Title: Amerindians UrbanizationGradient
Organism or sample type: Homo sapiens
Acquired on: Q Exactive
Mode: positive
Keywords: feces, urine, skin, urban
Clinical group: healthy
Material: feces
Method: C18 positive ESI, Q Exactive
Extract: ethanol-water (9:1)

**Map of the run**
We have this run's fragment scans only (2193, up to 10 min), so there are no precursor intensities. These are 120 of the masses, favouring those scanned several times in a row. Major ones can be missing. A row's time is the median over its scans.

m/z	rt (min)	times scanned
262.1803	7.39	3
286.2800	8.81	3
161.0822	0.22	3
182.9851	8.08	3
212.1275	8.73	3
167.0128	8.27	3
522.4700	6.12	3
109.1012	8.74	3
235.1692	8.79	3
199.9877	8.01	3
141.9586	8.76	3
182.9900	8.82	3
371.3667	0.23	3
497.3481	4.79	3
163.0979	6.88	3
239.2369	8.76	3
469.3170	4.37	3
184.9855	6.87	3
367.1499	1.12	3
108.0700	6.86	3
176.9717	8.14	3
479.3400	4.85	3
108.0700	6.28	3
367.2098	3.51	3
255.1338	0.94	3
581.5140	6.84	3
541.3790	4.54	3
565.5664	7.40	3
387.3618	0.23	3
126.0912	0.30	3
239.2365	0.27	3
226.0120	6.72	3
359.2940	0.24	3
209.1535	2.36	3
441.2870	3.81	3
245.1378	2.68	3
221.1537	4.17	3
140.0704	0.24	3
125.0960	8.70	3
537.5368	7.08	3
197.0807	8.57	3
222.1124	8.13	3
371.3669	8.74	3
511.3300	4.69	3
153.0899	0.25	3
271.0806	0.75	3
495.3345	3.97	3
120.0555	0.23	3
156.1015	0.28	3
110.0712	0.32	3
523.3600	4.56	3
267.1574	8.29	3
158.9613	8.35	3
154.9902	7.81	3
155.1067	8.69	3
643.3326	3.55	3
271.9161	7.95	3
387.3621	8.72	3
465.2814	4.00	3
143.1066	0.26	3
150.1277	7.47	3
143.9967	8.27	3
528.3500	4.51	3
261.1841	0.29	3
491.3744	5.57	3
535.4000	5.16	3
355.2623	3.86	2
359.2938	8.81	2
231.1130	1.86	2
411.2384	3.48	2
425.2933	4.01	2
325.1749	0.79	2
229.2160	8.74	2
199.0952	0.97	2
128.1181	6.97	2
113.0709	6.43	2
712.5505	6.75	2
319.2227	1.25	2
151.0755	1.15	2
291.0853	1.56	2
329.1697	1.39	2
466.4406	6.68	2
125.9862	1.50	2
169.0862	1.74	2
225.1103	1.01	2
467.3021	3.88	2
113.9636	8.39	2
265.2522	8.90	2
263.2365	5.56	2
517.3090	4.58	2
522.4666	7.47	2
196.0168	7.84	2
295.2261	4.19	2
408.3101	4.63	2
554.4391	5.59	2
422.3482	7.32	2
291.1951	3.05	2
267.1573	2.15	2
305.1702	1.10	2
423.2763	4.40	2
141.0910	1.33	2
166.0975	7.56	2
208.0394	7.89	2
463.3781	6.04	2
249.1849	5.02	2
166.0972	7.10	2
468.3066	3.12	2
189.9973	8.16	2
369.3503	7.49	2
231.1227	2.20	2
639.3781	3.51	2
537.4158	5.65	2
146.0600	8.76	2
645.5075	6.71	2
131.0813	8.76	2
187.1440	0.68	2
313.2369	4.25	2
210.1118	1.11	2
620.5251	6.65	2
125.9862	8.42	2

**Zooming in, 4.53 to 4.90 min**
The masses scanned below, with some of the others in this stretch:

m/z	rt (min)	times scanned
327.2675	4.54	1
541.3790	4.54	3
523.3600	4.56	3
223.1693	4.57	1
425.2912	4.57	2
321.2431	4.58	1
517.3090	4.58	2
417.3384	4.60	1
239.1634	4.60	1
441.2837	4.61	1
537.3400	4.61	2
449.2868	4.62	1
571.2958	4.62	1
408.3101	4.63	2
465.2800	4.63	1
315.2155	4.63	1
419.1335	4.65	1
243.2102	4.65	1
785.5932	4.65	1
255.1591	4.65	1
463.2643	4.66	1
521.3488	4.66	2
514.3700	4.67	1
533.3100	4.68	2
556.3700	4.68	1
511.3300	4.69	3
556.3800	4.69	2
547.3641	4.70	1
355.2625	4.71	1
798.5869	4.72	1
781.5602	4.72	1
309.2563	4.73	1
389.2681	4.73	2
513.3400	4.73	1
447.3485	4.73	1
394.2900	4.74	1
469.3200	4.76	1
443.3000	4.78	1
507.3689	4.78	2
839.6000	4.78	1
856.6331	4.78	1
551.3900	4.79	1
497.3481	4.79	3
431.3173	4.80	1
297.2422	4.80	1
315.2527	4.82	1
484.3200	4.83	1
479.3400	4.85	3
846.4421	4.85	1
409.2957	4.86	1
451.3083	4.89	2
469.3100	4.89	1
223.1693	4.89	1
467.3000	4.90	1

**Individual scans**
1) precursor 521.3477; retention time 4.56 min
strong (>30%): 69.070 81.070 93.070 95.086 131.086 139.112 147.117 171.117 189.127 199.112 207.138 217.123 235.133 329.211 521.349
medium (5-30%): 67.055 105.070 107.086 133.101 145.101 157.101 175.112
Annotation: Ion formula probably C30H49O7+. This ion alone may not settle the call.
Assigned peaks: 521.349: precursor; 329.211: C21H29O3+ (loss of C9H20O4); 235.133: C14H19O3+; 217.123: C14H17O2+; 207.138: C13H19O2+; 199.112: C14H15O+; 189.127: C13H17O+; 175.112: C12H15O+; 171.117: C13H15+; 157.101: C12H13+; 147.117: C11H15+; 145.101: C11H13+; 139.112: C9H15O+; 131.086: C10H11+; 107.086: C8H11+; 105.070: C8H9+; 95.086: C7H11+; 93.070: C7H9+; 81.070: C6H9+; 69.070: C5H9+; 67.055: C5H7+

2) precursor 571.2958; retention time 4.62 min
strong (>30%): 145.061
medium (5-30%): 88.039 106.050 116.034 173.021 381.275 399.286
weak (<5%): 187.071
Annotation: Ion formula probably C24H48N2O11P+.
Assigned peaks: 187.071: C7H11N2O4+; 173.021: C3H10O6P+; 145.061: C5H9N2O3+; 116.034: C4H6NO3+; 106.050: C3H8NO3+; 88.039: C3H6NO2+

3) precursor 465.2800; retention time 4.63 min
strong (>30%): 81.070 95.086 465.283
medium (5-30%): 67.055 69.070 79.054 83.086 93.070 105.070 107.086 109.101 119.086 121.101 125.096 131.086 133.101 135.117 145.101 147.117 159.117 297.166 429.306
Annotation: Small ions: 159.117 C12H15+, 147.117 C11H15+, 145.101 C11H13+, 131.086 C10H11+, 119.086 C9H11+, 109.101 C8H13+, 107.086 C8H11+, 105.070 C8H9+, 95.086 C7H11+, 93.070 C7H9+, 83.086 C6H11+, 81.070 C6H9+, 79.054 C6H7+, 69.070 C5H9+, 67.055 C5H7+. Candidate ion formulas, none certain: C21H41N2O9+ 0.15.

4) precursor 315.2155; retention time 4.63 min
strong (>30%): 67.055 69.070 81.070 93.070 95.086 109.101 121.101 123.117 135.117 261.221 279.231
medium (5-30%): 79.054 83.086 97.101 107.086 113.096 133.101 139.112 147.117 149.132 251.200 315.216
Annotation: Ion formula C17H31O5+; adduct and structure open.
Assigned peaks: 315.216: precursor; 251.200: C16H27O2+ (loss of CH2O2 + H2O); 149.132: C11H17+ (loss of C6H14O5); 147.117: C11H15+; 139.112: C9H15O+ (loss of C8H16O4); 123.117: C9H15+ (loss of C8H16O5); 113.096: C7H13O+; 109.101: C8H13+; 107.086: C8H11+; 97.101: C7H13+; 95.086: C7H11+; 93.070: C7H9+; 83.086: C6H11+; 81.070: C6H9+; 79.054: C6H7+; 69.070: C5H9+; 67.055: C5H7+

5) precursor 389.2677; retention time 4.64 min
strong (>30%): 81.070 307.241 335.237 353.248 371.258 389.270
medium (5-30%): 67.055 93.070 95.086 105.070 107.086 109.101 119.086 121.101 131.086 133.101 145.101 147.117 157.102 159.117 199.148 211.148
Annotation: Ion formula C24H37O4+; adduct and structure open.
Assigned peaks: 389.270: precursor; 371.258: C24H35O3+ (loss of H2O); 353.248: C24H33O2+ (loss of 2 H2O); 335.237: C24H31O+ (loss of 3 H2O); 307.241: C23H31+; 211.148: C16H19+ (loss of C8H18O4); 199.148: C15H19+ (loss of C9H18O4); 159.117: C12H15+; 157.102: C12H13+; 147.117: C11H15+; 145.101: C11H13+; 131.086: C10H11+; 119.086: C9H11+; 109.101: C8H13+; 107.086: C8H11+; 105.070: C8H9+; 95.086: C7H11+; 93.070: C7H9+; 81.070: C6H9+; 67.055: C5H7+

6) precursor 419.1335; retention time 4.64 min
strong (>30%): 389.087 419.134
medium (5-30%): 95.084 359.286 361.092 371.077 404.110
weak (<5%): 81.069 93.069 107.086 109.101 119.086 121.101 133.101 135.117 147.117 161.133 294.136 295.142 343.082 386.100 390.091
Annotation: [M+H]+ of C21H22O9; a weak lead is 7-Hydroxy-3,3',4',5,6,8-hexamethoxyflavone, COc1ccc(-c2oc3c(OC)c(O)c(OC)c(OC)c3c(=O)c2OC)cc1OC or something close to it. Class: Flavonoids.
Assigned peaks: 419.134: precursor; 404.110: C20H20O9+•; 389.087: C19H17O9+ (loss of C2H6); 371.077: C19H15O8+; 361.092: C18H17O8+ (loss of C3H6O); 343.082: C18H15O7+ (loss of C3H8O2); 161.133: C12H17+; 147.117: C11H15+; 119.086: C9H11+; 109.101: C8H13+; 107.086: C8H11+; 95.084: C7H11+; 93.069: C7H9+; 81.069: C6H9+

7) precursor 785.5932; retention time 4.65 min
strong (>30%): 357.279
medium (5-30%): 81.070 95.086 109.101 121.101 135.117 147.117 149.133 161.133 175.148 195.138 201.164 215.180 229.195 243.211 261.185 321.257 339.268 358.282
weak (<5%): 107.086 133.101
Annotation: Ion formula C48H81O8+; adduct and structure open. Class: Steroids and steroid derivatives.
Assigned peaks: 357.279: C24H37O2+; 339.268: C24H35O+; 321.257: C24H33+; 261.185: C17H25O2+; 243.211: C18H27+; 229.195: C17H25+; 215.180: C16H23+; 201.164: C15H21+; 195.138: C12H19O2+; 175.148: C13H19+; 161.133: C12H17+; 149.133: C11H17+; 147.117: C11H15+; 109.101: C8H13+; 107.086: C8H11+; 95.086: C7H11+; 81.070: C6H9+

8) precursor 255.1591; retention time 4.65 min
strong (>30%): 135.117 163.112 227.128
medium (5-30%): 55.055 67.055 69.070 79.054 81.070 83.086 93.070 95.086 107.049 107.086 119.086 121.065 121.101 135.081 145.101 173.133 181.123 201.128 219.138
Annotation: Ion formula C14H23O4+; adduct and structure open.
Assigned peaks: 227.128: C12H19O4+ (loss of C2H4); 219.138: C14H19O2+ (loss of 2 H2O); 201.128: C14H17O+ (loss of 3 H2O); 181.123: C11H17O2+ (loss of C3H6O2); 173.133: C13H17+; 163.112: C11H15O+ (loss of C3H8O3); 145.101: C11H13+; 135.081: C9H11O+ (loss of C5H12O3); 121.065: C8H9O+ (loss of C6H14O3); 119.086: C9H11+ (loss of C5H12O4); 107.086: C8H11+ (loss of C6H12O4); 107.049: C7H7O+ (loss of C7H16O3); 95.086: C7H11+ (loss of C7H12O4); 93.070: C7H9+ (loss of C7H14O4); 83.086: C6H11+ (loss of C8H12O4); 81.070: C6H9+ (loss of C8H14O4); 79.054: C6H7+ (loss of C8H16O4); 69.070: C5H9+ (loss of C9H14O4); 67.055: C5H7+ (loss of C9H16O4); 55.055: C4H7+

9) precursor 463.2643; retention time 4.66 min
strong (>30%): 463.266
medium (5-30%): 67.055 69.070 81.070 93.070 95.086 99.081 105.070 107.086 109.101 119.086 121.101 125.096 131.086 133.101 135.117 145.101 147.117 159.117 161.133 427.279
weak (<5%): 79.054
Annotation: Ion formula probably C24H40NaO7+. This ion alone may not settle the call.
Assigned peaks: 463.266: precursor; 161.133: C12H17+; 159.117: C12H15+; 147.117: C11H15+; 145.101: C11H13+; 131.086: C10H11+; 125.096: C8H13O+; 119.086: C9H11+; 109.101: C8H13+; 107.086: C8H11+; 105.070: C8H9+; 99.081: C6H11O+; 95.086: C7H11+; 93.070: C7H9+; 81.070: C6H9+; 79.054: C6H7+; 69.070: C5H9+; 67.055: C5H7+

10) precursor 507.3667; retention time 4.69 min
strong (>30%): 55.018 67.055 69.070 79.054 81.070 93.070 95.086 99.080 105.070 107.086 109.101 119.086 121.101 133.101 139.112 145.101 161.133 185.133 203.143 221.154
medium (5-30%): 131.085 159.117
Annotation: Ion formula C30H51O6+; adduct and structure open.
Assigned peaks: 221.154: C14H21O2+; 203.143: C14H19O+; 185.133: C14H17+; 161.133: C12H17+; 159.117: C12H15+; 145.101: C11H13+; 139.112: C9H15O+; 131.085: C10H11+; 119.086: C9H11+; 109.101: C8H13+; 107.086: C8H11+; 105.070: C8H9+; 99.080: C6H11O+; 95.086: C7H11+; 93.070: C7H9+; 81.070: C6H9+; 79.054: C6H7+; 69.070: C5H9+; 67.055: C5H7+; 55.018: C3H3O+

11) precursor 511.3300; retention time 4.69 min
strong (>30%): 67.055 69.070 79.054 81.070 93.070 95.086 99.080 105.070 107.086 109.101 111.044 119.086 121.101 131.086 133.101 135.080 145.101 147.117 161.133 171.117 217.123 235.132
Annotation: Ion formula probably C28H47O8+. This ion alone may not settle the call.
Assigned peaks: 235.132: C14H19O3+; 217.123: C14H17O2+; 171.117: C13H15+; 161.133: C12H17+; 147.117: C11H15+; 145.101: C11H13+; 135.080: C9H11O+; 131.086: C10H11+; 119.086: C9H11+; 111.044: C6H7O2+; 109.101: C8H13+; 107.086: C8H11+; 105.070: C8H9+; 99.080: C6H11O+; 95.086: C7H11+; 93.070: C7H9+; 81.070: C6H9+; 79.054: C6H7+; 69.070: C5H9+; 67.055: C5H7+

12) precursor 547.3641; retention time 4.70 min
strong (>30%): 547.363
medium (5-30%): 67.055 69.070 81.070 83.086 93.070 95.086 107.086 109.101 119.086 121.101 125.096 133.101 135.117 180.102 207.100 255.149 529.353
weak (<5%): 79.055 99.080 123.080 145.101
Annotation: Precursor ion composition C32H51O7+; no structure assigned.
Assigned peaks: 547.363: precursor; 529.353: C32H49O6+ (loss of H2O); 145.101: C11H13+; 125.096: C8H13O+; 123.080: C8H11O+; 119.086: C9H11+; 109.101: C8H13+; 107.086: C8H11+; 99.080: C6H11O+; 95.086: C7H11+; 93.070: C7H9+; 83.086: C6H11+; 81.070: C6H9+; 79.055: C6H7+; 69.070: C5H9+; 67.055: C5H7+

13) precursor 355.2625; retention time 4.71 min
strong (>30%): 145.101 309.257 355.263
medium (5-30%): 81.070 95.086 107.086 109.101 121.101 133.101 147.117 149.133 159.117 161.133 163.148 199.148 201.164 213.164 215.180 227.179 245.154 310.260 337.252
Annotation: Ion formula C24H35O2+; adduct and structure open. Class: Steroids and steroid derivatives.
Assigned peaks: 355.263: precursor; 337.252: C24H33O+ (loss of H2O); 309.257: C23H33+ (loss of CH2O2); 245.154: C16H21O2+ (loss of C8H14); 227.179: C17H23+ (loss of C7H12O2); 215.180: C16H23+ (loss of C8H12O2); 213.164: C16H21+ (loss of C8H14O2); 201.164: C15H21+ (loss of C9H14O2); 199.148: C15H19+ (loss of C9H16O2); 163.148: C12H19+ (loss of C12H16O2); 161.133: C12H17+ (loss of C12H18O2); 159.117: C12H15+ (loss of C12H20O2); 149.133: C11H17+; 147.117: C11H15+; 145.101: C11H13+; 109.101: C8H13+; 107.086: C8H11+; 95.086: C7H11+; 81.070: C6H9+

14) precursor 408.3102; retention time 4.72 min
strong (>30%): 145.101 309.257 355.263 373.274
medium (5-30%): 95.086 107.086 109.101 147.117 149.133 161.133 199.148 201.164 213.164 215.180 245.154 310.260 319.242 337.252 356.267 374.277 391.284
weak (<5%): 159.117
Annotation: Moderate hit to 12-Ketolithocholic acid, O=C(O)CCC(C)C1CCC2C3CCC4CC(O)CCC4(C)C3CC(=O)C12C; C24H38O4 as [M+NH4]+. The formula is firmer than the structure.
Assigned peaks: 391.284: C24H39O4+ (loss of NH3); 373.274: C24H37O3+ (loss of H2O + NH3); 355.263: C24H35O2+ (loss of 2 H2O + NH3); 337.252: C24H33O+; 309.257: C23H33+; 215.180: C16H23+ (loss of C8H19NO4); 213.164: C16H21+; 201.164: C15H21+; 199.148: C15H19+; 161.133: C12H17+; 159.117: C12H15+; 149.133: C11H17+; 147.117: C11H15+; 145.101: C11H13+; 109.101: C8H13+; 107.086: C8H11+; 95.086: C7H11+

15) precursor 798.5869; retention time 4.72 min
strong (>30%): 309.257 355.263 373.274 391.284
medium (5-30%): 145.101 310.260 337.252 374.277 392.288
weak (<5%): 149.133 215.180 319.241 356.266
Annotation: [2M+NH4]+ of C24H38O4; probably 12-Ketolithocholic acid, CC(CCC(=O)O)C1CCC2C3CCC4CC(O)CCC4(C)C3CC(=O)C12C or a near isomer. Class: Steroids and steroid derivatives. This ion alone may not settle the call.
Assigned peaks: 391.284: C24H39O4+; 373.274: C24H37O3+; 355.263: C24H35O2+; 337.252: C24H33O+; 319.241: C24H31+; 309.257: C23H33+; 215.180: C16H23+; 149.133: C11H17+; 145.101: C11H13+

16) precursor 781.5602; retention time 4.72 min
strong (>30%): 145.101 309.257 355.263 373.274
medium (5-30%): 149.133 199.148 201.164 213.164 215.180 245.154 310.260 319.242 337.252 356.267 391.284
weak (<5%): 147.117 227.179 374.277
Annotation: Appears at about the same time as scan 15, and together they fit one molecule, C24H38O4, as [2M+NH4]+ there and [2M+H]+ here. That would make the ion C48H77O8+.
Assigned peaks: 391.284: C24H39O4+; 373.274: C24H37O3+; 355.263: C24H35O2+; 337.252: C24H33O+; 319.242: C24H31+; 309.257: C23H33+; 245.154: C16H21O2+; 227.179: C17H23+; 215.180: C16H23+; 213.164: C16H21+; 201.164: C15H21+; 199.148: C15H19+; 149.133: C11H17+; 147.117: C11H15+; 145.101: C11H13+

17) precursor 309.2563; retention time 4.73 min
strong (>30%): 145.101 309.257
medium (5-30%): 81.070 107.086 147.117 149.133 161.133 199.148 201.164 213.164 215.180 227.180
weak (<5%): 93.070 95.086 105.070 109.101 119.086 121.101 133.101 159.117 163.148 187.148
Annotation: Ion formula C23H33+; adduct and structure open. Possibly formed in the source.
Assigned peaks: 309.257: precursor; 227.180: C17H23+ (loss of C6H10); 215.180: C16H23+ (loss of C7H10); 213.164: C16H21+ (loss of C7H12); 201.164: C15H21+ (loss of C8H12); 199.148: C15H19+ (loss of C8H14); 187.148: C14H19+ (loss of C9H14); 163.148: C12H19+ (loss of C11H14); 161.133: C12H17+ (loss of C11H16); 159.117: C12H15+ (loss of C11H18); 149.133: C11H17+ (loss of C12H16); 147.117: C11H15+ (loss of C12H18); 145.101: C11H13+ (loss of C12H20); 119.086: C9H11+ (loss of C14H22); 109.101: C8H13+; 107.086: C8H11+; 105.070: C8H9+; 95.086: C7H11+; 93.070: C7H9+; 81.070: C6H9+

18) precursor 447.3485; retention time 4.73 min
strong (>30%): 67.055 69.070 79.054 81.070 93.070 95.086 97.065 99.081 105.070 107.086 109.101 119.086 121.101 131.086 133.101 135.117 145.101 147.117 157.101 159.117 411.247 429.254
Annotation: Formula only (level 4): ion C28H47O4+; adduct uncertain.
Assigned peaks: 159.117: C12H15+; 157.101: C12H13+; 147.117: C11H15+; 145.101: C11H13+; 131.086: C10H11+; 119.086: C9H11+; 109.101: C8H13+; 107.086: C8H11+; 105.070: C8H9+; 99.081: C6H11O+; 97.065: C6H9O+; 95.086: C7H11+; 93.070: C7H9+; 81.070: C6H9+; 79.054: C6H7+; 69.070: C5H9+; 67.055: C5H7+

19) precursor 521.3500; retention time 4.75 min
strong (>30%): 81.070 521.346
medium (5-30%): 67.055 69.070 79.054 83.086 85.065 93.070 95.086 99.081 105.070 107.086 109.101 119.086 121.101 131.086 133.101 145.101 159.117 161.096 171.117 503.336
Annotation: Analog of Ergosta-7,24(28)-dien-6-one, 2,3,14,20,22-pentahydroxy-, (2beta,3beta,5beta,22R)- (C=C(CC(O)C(C)(O)C1CCC2(O)C3=CC(=O)C4CC(O)C(O)CC4(C)C3CCC12C)C(C)C); mass difference +44.0262, +C2H4O. So [M+H]+ of C30H48O7. Treat the relationship as a lead only.
Assigned peaks: 521.346: precursor; 171.117: C13H15+; 161.096: C11H13O+; 159.117: C12H15+; 145.101: C11H13+; 131.086: C10H11+; 119.086: C9H11+; 109.101: C8H13+; 107.086: C8H11+; 105.070: C8H9+; 99.081: C6H11O+; 95.086: C7H11+; 93.070: C7H9+; 83.086: C6H11+; 81.070: C6H9+; 79.054: C6H7+; 69.070: C5H9+; 67.055: C5H7+

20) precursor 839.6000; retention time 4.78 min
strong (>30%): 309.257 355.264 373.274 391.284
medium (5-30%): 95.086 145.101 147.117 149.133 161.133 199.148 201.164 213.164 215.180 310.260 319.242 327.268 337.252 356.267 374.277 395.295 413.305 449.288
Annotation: Small ions: 161.133 C12H17+, 149.133 C11H17+, 147.117 C11H15+, 145.101 C11H13+, 95.086 C7H11+.

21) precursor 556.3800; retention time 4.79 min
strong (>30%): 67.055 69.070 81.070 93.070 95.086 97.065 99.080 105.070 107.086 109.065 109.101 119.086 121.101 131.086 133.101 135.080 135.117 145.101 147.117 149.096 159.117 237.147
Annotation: Likely formula C30H50O8 ([M+NH4]+, ion C30H54NO8+).
Assigned peaks: 237.147: C14H21O3+; 159.117: C12H15+; 149.096: C10H13O+; 147.117: C11H15+; 145.101: C11H13+; 135.080: C9H11O+; 131.086: C10H11+; 119.086: C9H11+; 109.101: C8H13+; 109.065: C7H9O+; 107.086: C8H11+; 105.070: C8H9+; 99.080: C6H11O+; 97.065: C6H9O+; 95.086: C7H11+; 93.070: C7H9+; 81.070: C6H9+; 69.070: C5H9+; 67.055: C5H7+
Candidates for C30H50O8 [M+NH4]+, with the chance of each: 9% CCC(O)C(C)C1OC1CC(C)C=CC=C(C)C1OC(=O)CC(O)CCC(C)(O)C(OC(C)=O)CCC1C; 4% 5-O-mycarosyltylactone, CCC1CC(C)C(=O)C=CC(C)=CC(C)C(CC)OC(=O)CC(O)C(C)C1OC1CC(C)(O)C(O)C(C)O1; 87% other

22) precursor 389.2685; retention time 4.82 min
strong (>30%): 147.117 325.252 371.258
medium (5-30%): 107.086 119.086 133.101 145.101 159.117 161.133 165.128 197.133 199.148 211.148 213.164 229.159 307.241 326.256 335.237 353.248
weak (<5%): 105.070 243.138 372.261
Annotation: Ion formula C24H37O4+; adduct and structure open. Class: Steroids and steroid derivatives.
Assigned peaks: 371.258: C24H35O3+ (loss of H2O); 353.248: C24H33O2+ (loss of 2 H2O); 335.237: C24H31O+ (loss of 3 H2O); 325.252: C23H33O+ (loss of CH2O2 + H2O); 307.241: C23H31+; 243.138: C16H19O2+ (loss of C8H18O2); 229.159: C16H21O+ (loss of C8H16O3); 213.164: C16H21+ (loss of C8H16O4); 211.148: C16H19+ (loss of C8H18O4); 199.148: C15H19+ (loss of C9H18O4); 197.133: C15H17+ (loss of C9H20O4); 165.128: C11H17O+; 161.133: C12H17+; 159.117: C12H15+; 147.117: C11H15+; 145.101: C11H13+; 119.086: C9H11+; 107.086: C8H11+; 105.070: C8H9+

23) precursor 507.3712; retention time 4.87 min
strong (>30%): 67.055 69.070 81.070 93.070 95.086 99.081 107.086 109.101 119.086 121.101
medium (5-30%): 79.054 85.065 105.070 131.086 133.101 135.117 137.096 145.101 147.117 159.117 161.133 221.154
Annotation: Ion formula C30H51O6+; adduct and structure open.
Assigned peaks: 221.154: C14H21O2+; 161.133: C12H17+; 159.117: C12H15+; 147.117: C11H15+; 145.101: C11H13+; 137.096: C9H13O+; 131.086: C10H11+; 119.086: C9H11+; 109.101: C8H13+; 107.086: C8H11+; 105.070: C8H9+; 99.081: C6H11O+; 95.086: C7H11+; 93.070: C7H9+; 85.065: C5H9O+; 81.070: C6H9+; 79.054: C6H7+; 69.070: C5H9+; 67.055: C5H7+

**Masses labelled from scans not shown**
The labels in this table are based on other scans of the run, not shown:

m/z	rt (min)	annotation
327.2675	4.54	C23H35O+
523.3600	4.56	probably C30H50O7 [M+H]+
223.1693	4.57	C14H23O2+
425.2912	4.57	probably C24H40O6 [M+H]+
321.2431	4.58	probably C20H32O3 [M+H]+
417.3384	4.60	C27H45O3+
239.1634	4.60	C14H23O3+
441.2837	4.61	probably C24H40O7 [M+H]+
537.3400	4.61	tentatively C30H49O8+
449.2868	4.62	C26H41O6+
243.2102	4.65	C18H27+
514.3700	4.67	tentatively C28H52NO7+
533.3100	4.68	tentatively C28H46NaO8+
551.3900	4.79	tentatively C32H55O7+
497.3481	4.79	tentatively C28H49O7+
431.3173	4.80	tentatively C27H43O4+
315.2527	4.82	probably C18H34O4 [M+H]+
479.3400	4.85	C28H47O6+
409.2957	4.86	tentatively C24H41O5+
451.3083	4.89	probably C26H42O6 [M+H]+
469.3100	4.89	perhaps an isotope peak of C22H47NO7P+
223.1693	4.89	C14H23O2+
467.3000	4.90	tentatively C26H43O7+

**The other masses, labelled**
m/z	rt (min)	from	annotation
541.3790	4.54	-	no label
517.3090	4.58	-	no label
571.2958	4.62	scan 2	tentatively C24H48N2O11P+
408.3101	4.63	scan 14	tentatively 12-Ketolithocholic acid or an isomer, C24H38O4 [M+NH4]+
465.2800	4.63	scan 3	no label
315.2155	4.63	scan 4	C17H31O5+
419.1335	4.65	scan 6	tentatively 7-Hydroxy-3,3',4',5,6,8-hexamethoxyflavone or an isomer, C21H22O9 [M+H]+
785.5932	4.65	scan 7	C48H81O8+
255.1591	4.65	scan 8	C14H23O4+
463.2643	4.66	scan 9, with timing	probably [M+Na]+ of the molecule that gives 441.2837 (C24H40O7)
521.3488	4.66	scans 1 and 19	probably C30H48O7 [M+H]+
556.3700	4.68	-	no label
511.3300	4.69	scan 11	tentatively C28H47O8+
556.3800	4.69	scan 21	probably C30H50O8 [M+NH4]+
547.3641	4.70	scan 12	C32H51O7+
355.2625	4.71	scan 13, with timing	probably [M+H-2H2O]+ of the molecule that gives 798.5869 (likely 12-Ketolithocholic acid or an isomer)
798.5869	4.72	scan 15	likely 12-Ketolithocholic acid or an isomer, C24H38O4 [2M+NH4]+
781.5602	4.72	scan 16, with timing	probably [2M+H]+ of the molecule that gives 798.5869 (likely 12-Ketolithocholic acid or an isomer)
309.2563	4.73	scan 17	probably C23H33+
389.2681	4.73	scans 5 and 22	C24H37O4+
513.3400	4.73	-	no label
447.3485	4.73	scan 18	C28H47O4+
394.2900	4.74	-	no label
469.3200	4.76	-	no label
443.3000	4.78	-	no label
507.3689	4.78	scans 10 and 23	C30H51O6+
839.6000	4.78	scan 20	no label
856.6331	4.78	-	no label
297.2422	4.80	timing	probably [M+H-H2O]+ of the molecule that gives 315.2527 (C18H34O4)
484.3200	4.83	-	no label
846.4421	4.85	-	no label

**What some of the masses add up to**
- At 4.61 min, 2 masses probably come from one molecule, C24H40O7: 441.2837 [M+H]+ and 463.2643 [M+Na]+.
- At 4.72 min, 3 masses probably come from one molecule, likely 12-Ketolithocholic acid or an isomer (C24H38O4): 798.5869 [2M+NH4]+, 355.2625 [M+H-2H2O]+ and 781.5602 [2M+H]+.
- At 4.82 min, 2 masses probably come from one molecule, C18H34O4: 315.2527 [M+H]+ and 297.2422 [M+H-H2O]+.